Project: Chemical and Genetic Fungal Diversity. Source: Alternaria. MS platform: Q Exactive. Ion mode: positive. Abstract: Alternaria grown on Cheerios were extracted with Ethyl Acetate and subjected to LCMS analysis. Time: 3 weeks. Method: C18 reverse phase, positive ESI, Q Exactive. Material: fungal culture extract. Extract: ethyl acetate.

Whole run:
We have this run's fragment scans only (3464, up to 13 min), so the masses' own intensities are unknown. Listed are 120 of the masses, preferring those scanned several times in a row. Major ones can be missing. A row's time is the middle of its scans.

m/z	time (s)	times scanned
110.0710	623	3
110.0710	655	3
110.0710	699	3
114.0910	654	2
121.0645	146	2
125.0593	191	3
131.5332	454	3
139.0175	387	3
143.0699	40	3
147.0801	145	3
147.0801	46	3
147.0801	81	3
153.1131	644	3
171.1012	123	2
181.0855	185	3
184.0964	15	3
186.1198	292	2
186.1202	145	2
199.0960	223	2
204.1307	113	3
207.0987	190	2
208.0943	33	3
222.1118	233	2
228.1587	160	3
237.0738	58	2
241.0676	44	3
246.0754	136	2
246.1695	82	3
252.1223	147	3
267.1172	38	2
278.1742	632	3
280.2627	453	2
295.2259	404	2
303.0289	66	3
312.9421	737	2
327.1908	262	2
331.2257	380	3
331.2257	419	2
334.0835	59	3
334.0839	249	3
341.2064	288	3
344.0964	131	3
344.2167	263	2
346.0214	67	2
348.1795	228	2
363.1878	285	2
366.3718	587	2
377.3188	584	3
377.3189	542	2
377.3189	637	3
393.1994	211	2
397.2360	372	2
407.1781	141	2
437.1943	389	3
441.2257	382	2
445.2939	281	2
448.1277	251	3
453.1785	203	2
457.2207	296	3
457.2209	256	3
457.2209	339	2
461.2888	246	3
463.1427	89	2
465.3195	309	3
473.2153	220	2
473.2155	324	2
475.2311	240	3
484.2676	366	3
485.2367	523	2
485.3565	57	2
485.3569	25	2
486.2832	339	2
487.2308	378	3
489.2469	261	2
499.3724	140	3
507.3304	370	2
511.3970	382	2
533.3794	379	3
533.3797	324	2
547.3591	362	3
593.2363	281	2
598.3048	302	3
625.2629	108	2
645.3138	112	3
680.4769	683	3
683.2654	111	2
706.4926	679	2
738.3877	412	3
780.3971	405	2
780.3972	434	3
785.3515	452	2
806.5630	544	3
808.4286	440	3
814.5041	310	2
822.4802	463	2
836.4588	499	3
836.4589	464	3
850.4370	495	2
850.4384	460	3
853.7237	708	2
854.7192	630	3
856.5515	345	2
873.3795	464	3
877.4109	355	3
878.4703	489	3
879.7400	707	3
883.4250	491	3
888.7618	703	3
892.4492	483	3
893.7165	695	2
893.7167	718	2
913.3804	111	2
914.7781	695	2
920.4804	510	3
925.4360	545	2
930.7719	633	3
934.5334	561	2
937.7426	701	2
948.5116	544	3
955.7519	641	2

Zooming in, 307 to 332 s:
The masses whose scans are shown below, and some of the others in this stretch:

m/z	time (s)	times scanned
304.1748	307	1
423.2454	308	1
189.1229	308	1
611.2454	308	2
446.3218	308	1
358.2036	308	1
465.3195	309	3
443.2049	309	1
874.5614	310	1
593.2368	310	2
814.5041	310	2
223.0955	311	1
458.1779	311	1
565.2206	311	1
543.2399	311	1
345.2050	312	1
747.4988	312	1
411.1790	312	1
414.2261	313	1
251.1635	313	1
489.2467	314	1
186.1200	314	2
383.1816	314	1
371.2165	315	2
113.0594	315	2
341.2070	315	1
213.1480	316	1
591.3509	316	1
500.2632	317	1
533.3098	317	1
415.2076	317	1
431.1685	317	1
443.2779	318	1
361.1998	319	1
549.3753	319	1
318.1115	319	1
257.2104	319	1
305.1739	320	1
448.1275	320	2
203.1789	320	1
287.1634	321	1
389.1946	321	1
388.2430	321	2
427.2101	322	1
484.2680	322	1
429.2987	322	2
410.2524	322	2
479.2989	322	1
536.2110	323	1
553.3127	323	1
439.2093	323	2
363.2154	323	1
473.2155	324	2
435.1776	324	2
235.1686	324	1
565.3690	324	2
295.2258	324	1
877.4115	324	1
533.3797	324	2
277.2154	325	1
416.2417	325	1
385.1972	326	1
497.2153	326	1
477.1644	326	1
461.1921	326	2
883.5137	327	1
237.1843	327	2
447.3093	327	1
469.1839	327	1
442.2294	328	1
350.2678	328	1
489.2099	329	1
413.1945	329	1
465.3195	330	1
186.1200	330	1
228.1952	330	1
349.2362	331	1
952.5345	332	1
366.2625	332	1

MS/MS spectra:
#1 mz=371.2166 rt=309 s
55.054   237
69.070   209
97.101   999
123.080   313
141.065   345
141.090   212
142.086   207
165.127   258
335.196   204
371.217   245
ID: Best ion formula, uncertain: C21H32NaO4+. This ion alone may not settle the call. Estimated probability 0.73.
Assigned peaks: 55.054: C4H7+; 69.070: C5H9+; 97.101: C7H13+; 123.080: C8H11O+; 141.090: C8H13O2+; 165.127: C11H17O+; 371.217: C21H32NaO4+ (precursor)

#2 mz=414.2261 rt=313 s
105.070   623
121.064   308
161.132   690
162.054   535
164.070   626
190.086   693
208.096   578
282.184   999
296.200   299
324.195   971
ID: Composition C24H32NO5+; not identified further. Estimated probability 0.95.
Assigned peaks: 105.070: C8H9+; 121.064: C8H9O+; 161.132: C12H17+; 162.054: C9H8NO2+; 164.070: C9H10NO2+; 190.086: C11H12NO2+; 208.096: C11H14NO3+; 282.184: C19H24NO+ (loss of C5H8O4); 296.200: C20H26NO+ (loss of C4H6O4); 324.195: C21H26NO2+ (loss of C3H6O3)

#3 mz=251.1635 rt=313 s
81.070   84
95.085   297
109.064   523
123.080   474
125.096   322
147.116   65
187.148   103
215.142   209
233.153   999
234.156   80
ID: Ion C15H23O3+, likely [M+H]+ of C15H22O3; structure open. Estimated probability 0.75.
Assigned peaks: 81.070: C6H9+ (loss of C9H14O3); 95.085: C7H11+ (loss of C8H12O3); 109.064: C7H9O+ (loss of C8H14O2); 123.080: C8H11O+ (loss of C7H12O2); 125.096: C8H13O+ (loss of C7H10O2); 147.116: C11H15+ (loss of C4H8O3); 187.148: C14H19+ (loss of CH2O2 + H2O); 215.142: C15H19O+ (loss of 2 H2O); 233.153: C15H21O2+ (loss of H2O)

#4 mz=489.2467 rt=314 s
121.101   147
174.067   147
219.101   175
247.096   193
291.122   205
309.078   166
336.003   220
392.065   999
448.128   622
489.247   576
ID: Best ion formula, uncertain: C27H37O8+. Much of the strong signal is not assigned to this ion.

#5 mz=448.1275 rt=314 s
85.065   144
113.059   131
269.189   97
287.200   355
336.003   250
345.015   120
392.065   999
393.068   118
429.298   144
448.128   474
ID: Likely metal adduct ion. Estimated probability 0.50.

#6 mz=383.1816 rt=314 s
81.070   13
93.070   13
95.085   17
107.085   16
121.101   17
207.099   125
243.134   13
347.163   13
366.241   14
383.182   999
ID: Best ion formula, uncertain: C21H28NaO5+. Estimated probability 0.87.
Candidates for C21H28O5 [M+Na]+, with the chance of each: Aldosterone, CC12CCC(=O)C=C1CCC1C2C(O)CC2(C=O)C(C(=O)CO)CCC12, p=0.34; Ganomycin A, CC(=CCCC(C)=CCCC(=CCc1cc(O)ccc1O)C(=O)O)CO, p=0.04; other, p=0.62
Assigned peaks: 81.070: C6H9+; 93.070: C7H9+; 95.085: C7H11+; 107.085: C8H11+; 121.101: C9H13+; 207.099: C10H16NaO3+ (loss of C11H12O2); 243.134: C14H20NaO2+ (loss of C7H8O3); 383.182: C21H28NaO5+ (precursor)

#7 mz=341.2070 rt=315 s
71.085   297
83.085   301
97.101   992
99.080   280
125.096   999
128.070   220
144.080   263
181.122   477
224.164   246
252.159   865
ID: Best ion formula, uncertain: C20H30NaO3+. The call may need more than this one scan. Estimated probability 0.66.
Assigned peaks: 71.085: C5H11+; 83.085: C6H11+; 97.101: C7H13+; 99.080: C6H11O+; 125.096: C8H13O+; 181.122: C11H17O2+ (loss of C9H13NaO)

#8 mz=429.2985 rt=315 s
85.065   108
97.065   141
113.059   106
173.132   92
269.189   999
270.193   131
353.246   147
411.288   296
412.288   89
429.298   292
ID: Composition C27H41O4+; not identified further. Estimated probability 1.00. Likely class: Steroids and steroid derivatives.
Assigned peaks: 85.065: C5H9O+; 97.065: C6H9O+; 113.059: C6H9O2+; 173.132: C13H17+; 269.189: C19H25O+ (loss of C8H16O3); 353.246: C24H33O2+ (loss of C3H8O2); 411.288: C27H39O3+ (loss of H2O); 429.298: C27H41O4+ (precursor)

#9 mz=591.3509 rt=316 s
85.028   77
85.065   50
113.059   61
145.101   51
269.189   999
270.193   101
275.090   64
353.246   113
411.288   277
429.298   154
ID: Ion C33H51O9+, likely [M+H]+ of C33H50O9; structure open. Estimated probability 0.97. Likely class: Steroids and steroid derivatives.
Assigned peaks: 85.028: C4H5O2+; 85.065: C5H9O+; 113.059: C6H9O2+; 145.101: C11H13+; 269.189: C19H25O+; 275.090: C15H15O5+; 353.246: C24H33O2+; 411.288: C27H39O3+ (loss of C6H12O6); 429.298: C27H41O4+ (loss of C6H10O5)

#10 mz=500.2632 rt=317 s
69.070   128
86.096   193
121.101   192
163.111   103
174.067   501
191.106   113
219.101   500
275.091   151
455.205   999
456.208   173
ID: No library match. No formula scored well. Precursor loses C2H7N to 455.205. Fragments with one fitting formula: 163.111 C11H15O+, 121.101 C9H13+, 86.096 C5H12N+, 69.070 C5H9+.

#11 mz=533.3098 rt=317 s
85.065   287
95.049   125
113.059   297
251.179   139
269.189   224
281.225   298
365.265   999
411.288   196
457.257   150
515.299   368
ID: Ion C30H45O8+, likely [M+H]+ of C30H44O8; structure open. Estimated probability 0.92.
Assigned peaks: 85.065: C5H9O+; 95.049: C6H7O+; 113.059: C6H9O2+; 251.179: C19H23+; 269.189: C19H25O+; 281.225: C21H29+; 411.288: C27H39O3+ (loss of C3H6O5); 457.257: C27H37O6+ (loss of C3H8O2); 515.299: C30H43O7+ (loss of H2O)

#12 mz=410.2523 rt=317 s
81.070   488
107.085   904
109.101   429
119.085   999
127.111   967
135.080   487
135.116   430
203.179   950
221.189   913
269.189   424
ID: Ion C22H36NO6+, likely [M+NH4]+ of C22H32O6; structure open. Estimated probability 0.87. Likely class: Prenol lipids.
Assigned peaks: 81.070: C6H9+; 107.085: C8H11+; 109.101: C8H13+; 119.085: C9H11+; 127.111: C8H15O+; 135.080: C9H11O+; 135.116: C10H15+; 203.179: C15H23+; 221.189: C15H25O+ (loss of C7H11NO5); 269.189: C19H25O+

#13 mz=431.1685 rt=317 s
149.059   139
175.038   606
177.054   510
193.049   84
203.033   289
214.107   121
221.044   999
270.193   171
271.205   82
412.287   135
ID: Ion C23H27O8+, likely [M+H]+ of C23H26O8; structure open. Estimated probability 0.76.
Assigned peaks: 149.059: C9H9O2+; 175.038: C10H7O3+; 177.054: C10H9O3+; 193.049: C10H9O4+; 203.033: C11H7O4+; 221.044: C11H9O5+

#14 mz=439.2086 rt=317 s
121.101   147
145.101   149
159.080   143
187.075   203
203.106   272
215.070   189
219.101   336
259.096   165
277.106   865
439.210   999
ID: Ion C26H31O6+, likely [M+H]+ of C26H30O6; structure open. Estimated probability 0.80.
Assigned peaks: 121.101: C9H13+; 145.101: C11H13+; 159.080: C11H11O+; 187.075: C12H11O2+; 203.106: C13H15O2+; 215.070: C13H11O3+; 219.101: C13H15O3+; 259.096: C15H15O4+ (loss of C11H16O2); 277.106: C15H17O5+ (loss of C11H14O); 439.210: C26H31O6+ (precursor)

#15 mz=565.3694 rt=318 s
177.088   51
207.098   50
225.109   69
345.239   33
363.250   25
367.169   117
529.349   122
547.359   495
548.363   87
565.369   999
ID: Ion C30H54NaO8+, likely [M+Na]+ of C30H54O8; structure open. Estimated probability 0.82. Likely class: Prenol lipids.
Assigned peaks: 177.088: C9H14NaO2+; 207.098: C10H16NaO3+; 225.109: C10H18NaO4+; 345.239: C20H34NaO3+; 363.250: C20H36NaO4+; 547.359: C30H52NaO7+ (loss of H2O); 565.369: C30H54NaO8+ (precursor)

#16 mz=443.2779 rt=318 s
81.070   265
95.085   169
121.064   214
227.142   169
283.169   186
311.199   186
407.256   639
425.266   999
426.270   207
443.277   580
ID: Composition C27H39O5+; not identified further. Estimated probability 1.00.
Assigned peaks: 81.070: C6H9+; 95.085: C7H11+; 121.064: C8H9O+; 227.142: C16H19O+; 283.169: C19H23O2+ (loss of C8H16O3); 311.199: C21H27O2+ (loss of C6H12O3); 407.256: C27H35O3+ (loss of 2 H2O); 425.266: C27H37O4+ (loss of H2O); 443.277: C27H39O5+ (precursor)

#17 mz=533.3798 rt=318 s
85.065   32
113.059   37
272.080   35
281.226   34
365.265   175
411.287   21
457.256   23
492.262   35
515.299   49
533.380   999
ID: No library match. Ranked ion formulas (unconfirmed): C30H54NaO6+, score 0.26. Fragments with one fitting formula: 113.059 C6H9O2+, 85.065 C5H9O+.

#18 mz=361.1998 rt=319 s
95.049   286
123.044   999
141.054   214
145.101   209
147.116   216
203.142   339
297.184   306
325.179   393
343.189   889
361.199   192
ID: Composition C21H29O5+; not identified further. Estimated probability 1.00. Likely class: Prenol lipids.
Assigned peaks: 95.049: C6H7O+; 123.044: C7H7O2+; 141.054: C7H9O3+; 145.101: C11H13+; 147.116: C11H15+; 203.142: C14H19O+ (loss of C7H10O4); 297.184: C20H25O2+ (loss of CH2O2 + H2O); 325.179: C21H25O3+ (loss of 2 H2O); 343.189: C21H27O4+ (loss of H2O); 361.199: C21H29O5+ (precursor)

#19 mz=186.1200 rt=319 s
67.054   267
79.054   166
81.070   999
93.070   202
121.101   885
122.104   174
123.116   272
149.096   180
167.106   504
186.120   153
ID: Ion C10H17O3+, likely [M+H]+ of C10H16O3; structure open. What was isolated is the M+1 isotope of that ion. Estimated probability 0.88.

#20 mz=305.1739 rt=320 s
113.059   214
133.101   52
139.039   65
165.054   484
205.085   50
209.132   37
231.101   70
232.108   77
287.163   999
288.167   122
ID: Composition C18H25O4+; not identified further. Estimated probability 1.00.
Assigned peaks: 113.059: C6H9O2+ (loss of C12H16O2); 133.101: C10H13+ (loss of C8H12O4); 139.039: C7H7O3+ (loss of C11H18O); 165.054: C9H9O3+ (loss of C9H16O); 205.085: C12H13O3+ (loss of C6H12O); 231.101: C14H15O3+ (loss of C4H10O); 287.163: C18H23O3+ (loss of H2O)

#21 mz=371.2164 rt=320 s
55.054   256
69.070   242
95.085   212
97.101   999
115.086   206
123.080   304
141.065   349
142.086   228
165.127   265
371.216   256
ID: Best ion formula, uncertain: C21H32NaO4+. A better scan would help confirm this. Estimated probability 0.63.
Assigned peaks: 55.054: C4H7+; 69.070: C5H9+; 95.085: C7H11+; 97.101: C7H13+; 123.080: C8H11O+; 165.127: C11H17O+; 371.216: C21H32NaO4+ (precursor)

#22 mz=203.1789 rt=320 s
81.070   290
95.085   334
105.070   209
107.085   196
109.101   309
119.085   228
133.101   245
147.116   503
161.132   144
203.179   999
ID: Composition C15H23+; not identified further. Estimated probability 1.00.
Assigned peaks: 81.070: C6H9+ (loss of C9H14); 95.085: C7H11+ (loss of C8H12); 105.070: C8H9+ (loss of C7H14); 107.085: C8H11+ (loss of C7H12); 109.101: C8H13+ (loss of C7H10); 119.085: C9H11+ (loss of C6H12); 133.101: C10H13+ (loss of C5H10); 147.116: C11H15+ (loss of C4H8); 161.132: C12H17+ (loss of C3H6); 203.179: C15H23+ (precursor)

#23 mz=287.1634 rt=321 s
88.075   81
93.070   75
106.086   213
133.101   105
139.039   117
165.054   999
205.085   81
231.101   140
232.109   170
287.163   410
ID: Composition C18H23O3+; not identified further. Estimated probability 0.99.
Assigned peaks: 93.070: C7H9+ (loss of C11H14O3); 133.101: C10H13+ (loss of C8H10O3); 139.039: C7H7O3+ (loss of C11H16); 165.054: C9H9O3+ (loss of C9H14); 205.085: C12H13O3+ (loss of C6H10); 231.101: C14H15O3+ (loss of C4H8); 232.109: C14H16O3+•; 287.163: C18H23O3+ (precursor)

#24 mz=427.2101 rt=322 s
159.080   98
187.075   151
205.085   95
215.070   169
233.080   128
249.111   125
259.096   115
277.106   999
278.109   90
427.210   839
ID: Best ion formula, uncertain: C25H31O6+. A better scan would help confirm this. Estimated probability 0.84.
Assigned peaks: 159.080: C11H11O+; 187.075: C12H11O2+; 205.085: C12H13O3+; 215.070: C13H11O3+; 233.080: C13H13O4+ (loss of C12H18O2); 249.111: C14H17O4+ (loss of C11H14O2); 259.096: C15H15O4+ (loss of C10H16O2); 277.106: C15H17O5+ (loss of C10H14O); 427.210: C25H31O6+ (precursor)

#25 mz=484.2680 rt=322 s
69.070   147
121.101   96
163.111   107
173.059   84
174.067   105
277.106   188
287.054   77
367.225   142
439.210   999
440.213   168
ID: Best ion formula, uncertain: C28H38NO6+. A better scan would help confirm this. Estimated probability 0.59.
Assigned peaks: 69.070: C5H9+; 121.101: C9H13+; 163.111: C11H15O+; 173.059: C11H9O2+; 174.067: C11H10O2+•; 277.106: C15H17O5+; 287.054: C15H11O6+ (loss of C13H27N); 367.225: C24H31O3+ (loss of C4H7NO3); 439.210: C26H31O6+ (loss of C2H7N)

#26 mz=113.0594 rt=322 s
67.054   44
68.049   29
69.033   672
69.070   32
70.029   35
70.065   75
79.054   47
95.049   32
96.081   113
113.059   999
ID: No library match. No formula scored well. Fragments with one fitting formula: 79.054 C6H7+, 70.029 C3H4NO+, 69.033 C4H5O+, 67.054 C5H7+.

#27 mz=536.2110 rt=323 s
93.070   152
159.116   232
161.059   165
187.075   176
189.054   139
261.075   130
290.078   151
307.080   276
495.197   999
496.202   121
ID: Best ion formula, uncertain: C26H34NO11+. Estimated probability 0.56.
Assigned peaks: 93.070: C7H9+; 159.116: C12H15+; 161.059: C10H9O2+; 187.075: C12H11O2+; 189.054: C11H9O3+; 261.075: C14H13O5+; 290.078: C15H14O6+•; 307.080: C15H15O7+

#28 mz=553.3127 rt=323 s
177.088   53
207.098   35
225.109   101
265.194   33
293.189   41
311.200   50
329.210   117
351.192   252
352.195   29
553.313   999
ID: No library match. No formula scored well.

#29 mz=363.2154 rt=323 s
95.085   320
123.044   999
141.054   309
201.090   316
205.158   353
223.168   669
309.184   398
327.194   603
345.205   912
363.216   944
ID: Composition C21H31O5+; not identified further. Estimated probability 1.00. Likely class: Prenol lipids.
Assigned peaks: 95.085: C7H11+; 123.044: C7H7O2+; 141.054: C7H9O3+; 201.090: C13H13O2+ (loss of C8H18O3); 205.158: C14H21O+ (loss of C7H10O4); 223.168: C14H23O2+ (loss of C7H8O3); 309.184: C21H25O2+ (loss of 3 H2O); 327.194: C21H27O3+ (loss of 2 H2O); 345.205: C21H29O4+ (loss of H2O); 363.216: C21H31O5+ (precursor)

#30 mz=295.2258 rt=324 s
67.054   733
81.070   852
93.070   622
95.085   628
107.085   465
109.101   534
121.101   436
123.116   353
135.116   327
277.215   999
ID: Composition C18H31O3+; not identified further. Estimated probability 1.00.
Assigned peaks: 67.054: C5H7+; 81.070: C6H9+; 93.070: C7H9+; 95.085: C7H11+; 107.085: C8H11+ (loss of C10H20O3); 109.101: C8H13+ (loss of C10H18O3); 121.101: C9H13+ (loss of C9H18O3); 123.116: C9H15+ (loss of C9H16O3); 135.116: C10H15+ (loss of C8H16O3); 277.215: C18H29O2+ (loss of H2O)

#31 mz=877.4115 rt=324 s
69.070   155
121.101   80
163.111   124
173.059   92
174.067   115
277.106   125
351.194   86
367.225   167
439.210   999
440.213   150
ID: Appears at about the same time as scan 14, and together they fit one molecule, C26H30O6, as [M+H]+ there and [2M+H]+ here. The ion is then C52H61O12+.
Assigned peaks: 69.070: C5H9+; 121.101: C9H13+; 163.111: C11H15O+; 173.059: C11H9O2+; 174.067: C11H10O2+•; 277.106: C15H17O5+; 351.194: C23H27O3+; 367.225: C24H31O3+; 439.210: C26H31O6+

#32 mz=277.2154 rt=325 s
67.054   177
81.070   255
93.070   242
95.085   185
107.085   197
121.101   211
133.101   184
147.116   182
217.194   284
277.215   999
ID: Composition C18H29O2+; not identified further. Estimated probability 1.00. Likely class: Fatty Acyls.
Assigned peaks: 67.054: C5H7+; 81.070: C6H9+ (loss of C12H20O2); 93.070: C7H9+ (loss of C11H20O2); 95.085: C7H11+ (loss of C11H18O2); 107.085: C8H11+ (loss of C10H18O2); 121.101: C9H13+ (loss of C9H16O2); 133.101: C10H13+ (loss of C8H16O2); 147.116: C11H15+ (loss of C7H14O2); 217.194: C16H25+ (loss of C2H4O2); 277.215: C18H29O2+ (precursor)

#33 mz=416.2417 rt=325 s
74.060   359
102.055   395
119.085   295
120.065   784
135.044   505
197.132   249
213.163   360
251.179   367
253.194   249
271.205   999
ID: Composition C24H34NO5+; not identified further. Estimated probability 0.99.
Assigned peaks: 74.060: C3H8NO+; 102.055: C4H8NO2+; 119.085: C9H11+; 120.065: C4H10NO3+; 135.044: C8H7O2+; 197.132: C15H17+; 213.163: C16H21+; 251.179: C19H23+ (loss of C5H11NO5); 253.194: C19H25+ (loss of C5H9NO5); 271.205: C19H27O+ (loss of C5H7NO4)

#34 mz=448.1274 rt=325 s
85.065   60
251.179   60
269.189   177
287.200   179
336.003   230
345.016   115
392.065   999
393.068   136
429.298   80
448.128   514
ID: Likely metal adduct ion. Estimated probability 0.50.

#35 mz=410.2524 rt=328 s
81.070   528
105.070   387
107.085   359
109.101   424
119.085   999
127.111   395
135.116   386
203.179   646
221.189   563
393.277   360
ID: Ion C22H36NO6+, likely [M+NH4]+ of C22H32O6; structure open. Estimated probability 0.86. Likely class: Prenol lipids.
Assigned peaks: 81.070: C6H9+; 105.070: C8H9+; 107.085: C8H11+; 109.101: C8H13+; 119.085: C9H11+; 127.111: C8H15O+; 135.116: C10H15+; 203.179: C15H23+; 221.189: C15H25O+ (loss of C7H11NO5)

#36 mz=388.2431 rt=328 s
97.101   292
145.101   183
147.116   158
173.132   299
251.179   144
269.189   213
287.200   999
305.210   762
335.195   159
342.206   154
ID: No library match. No formula scored well. Fragments with one fitting formula: 173.132 C13H17+, 147.116 C11H15+, 145.101 C11H13+, 97.101 C7H13+.

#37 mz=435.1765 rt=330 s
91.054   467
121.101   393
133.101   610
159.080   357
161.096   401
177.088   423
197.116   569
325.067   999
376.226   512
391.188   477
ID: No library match. No formula scored well. Precursor loses CO2 to 391.188. Fragments with one fitting formula: 133.101 C10H13+, 121.101 C9H13+, 91.054 C7H7+.

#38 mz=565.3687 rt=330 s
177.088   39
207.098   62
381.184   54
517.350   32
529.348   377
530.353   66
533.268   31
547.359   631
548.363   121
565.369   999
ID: Ion C30H54NaO8+, likely [M+Na]+ of C30H54O8; structure open. Estimated probability 0.84.
Assigned peaks: 177.088: C9H14NaO2+; 207.098: C10H16NaO3+; 517.350: C29H50NaO6+ (loss of CH4O2); 547.359: C30H52NaO7+ (loss of H2O); 565.369: C30H54NaO8+ (precursor)

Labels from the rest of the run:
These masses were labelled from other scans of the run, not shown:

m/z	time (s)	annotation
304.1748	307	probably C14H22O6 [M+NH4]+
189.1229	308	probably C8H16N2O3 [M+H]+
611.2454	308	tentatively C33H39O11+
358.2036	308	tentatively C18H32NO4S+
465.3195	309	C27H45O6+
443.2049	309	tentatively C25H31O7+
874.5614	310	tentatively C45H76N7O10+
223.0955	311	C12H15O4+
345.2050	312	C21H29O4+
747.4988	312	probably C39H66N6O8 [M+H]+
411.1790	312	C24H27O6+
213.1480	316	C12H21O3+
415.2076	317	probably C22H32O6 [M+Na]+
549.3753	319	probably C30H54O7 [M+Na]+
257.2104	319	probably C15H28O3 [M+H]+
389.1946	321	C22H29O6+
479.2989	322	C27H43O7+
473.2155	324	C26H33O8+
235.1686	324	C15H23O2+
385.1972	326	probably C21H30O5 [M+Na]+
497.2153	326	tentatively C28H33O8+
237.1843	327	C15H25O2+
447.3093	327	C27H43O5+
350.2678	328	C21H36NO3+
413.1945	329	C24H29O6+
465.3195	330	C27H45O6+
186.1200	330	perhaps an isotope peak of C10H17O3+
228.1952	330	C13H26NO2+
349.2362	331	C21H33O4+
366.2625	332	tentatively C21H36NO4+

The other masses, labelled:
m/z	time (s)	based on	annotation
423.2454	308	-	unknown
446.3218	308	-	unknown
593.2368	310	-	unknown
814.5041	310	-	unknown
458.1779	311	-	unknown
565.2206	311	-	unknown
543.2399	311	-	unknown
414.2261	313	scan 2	C24H32NO5+
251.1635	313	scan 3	probably C15H22O3 [M+H]+
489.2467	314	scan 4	tentatively C27H37O8+ (the spectrum may be mixed)
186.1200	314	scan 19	perhaps an isotope peak of C10H17O3+
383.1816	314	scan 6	tentatively C21H28NaO5+
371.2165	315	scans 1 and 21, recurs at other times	tentatively C21H32NaO4+ (perhaps background, or a peak's tail)
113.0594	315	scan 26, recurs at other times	unknown (perhaps background, or a peak's tail)
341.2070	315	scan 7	tentatively C20H30NaO3+
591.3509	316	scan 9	probably C33H50O9 [M+H]+
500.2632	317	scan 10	unknown
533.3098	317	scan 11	probably C30H44O8 [M+H]+
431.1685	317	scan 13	probably C23H26O8 [M+H]+
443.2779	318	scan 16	C27H39O5+
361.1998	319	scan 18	C21H29O5+
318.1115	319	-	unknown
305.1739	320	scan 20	C18H25O4+
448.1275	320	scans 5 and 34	probably a metal adduct ion
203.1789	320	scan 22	C15H23+
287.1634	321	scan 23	C18H23O3+
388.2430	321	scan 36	unknown
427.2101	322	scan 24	tentatively C25H31O6+
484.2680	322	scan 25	tentatively C28H38NO6+
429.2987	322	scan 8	C27H41O4+
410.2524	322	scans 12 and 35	probably C22H32O6 [M+NH4]+
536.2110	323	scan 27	tentatively C26H34NO11+
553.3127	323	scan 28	unknown
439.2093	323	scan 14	probably C26H30O6 [M+H]+
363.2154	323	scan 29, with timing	probably [M+H]+ of the molecule that gives 385.1972 (C21H30O5)
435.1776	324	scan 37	unknown
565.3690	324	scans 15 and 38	probably C30H54O8 [M+Na]+
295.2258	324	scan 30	C18H31O3+
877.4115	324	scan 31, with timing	probably [2M+H]+ of the molecule that gives 439.2093 (C26H30O6)
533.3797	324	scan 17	unknown
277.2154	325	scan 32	C18H29O2+
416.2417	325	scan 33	C24H34NO5+
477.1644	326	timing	probably [M+K]+ of the molecule that gives 439.2093 (C26H30O6)
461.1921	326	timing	probably [M+Na]+ of the molecule that gives 439.2093 (C26H30O6)
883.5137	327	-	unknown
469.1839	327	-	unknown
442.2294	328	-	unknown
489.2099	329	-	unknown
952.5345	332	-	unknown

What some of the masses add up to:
- At 323 s, 4 masses probably come from one molecule, C26H30O6: 439.2093 [M+H]+, 461.1921 [M+Na]+, 477.1644 [M+K]+ and 877.4115 [2M+H]+.
- At 326 s, 2 masses probably come from one molecule, C21H30O5: 385.1972 [M+Na]+ and 363.2154 [M+H]+.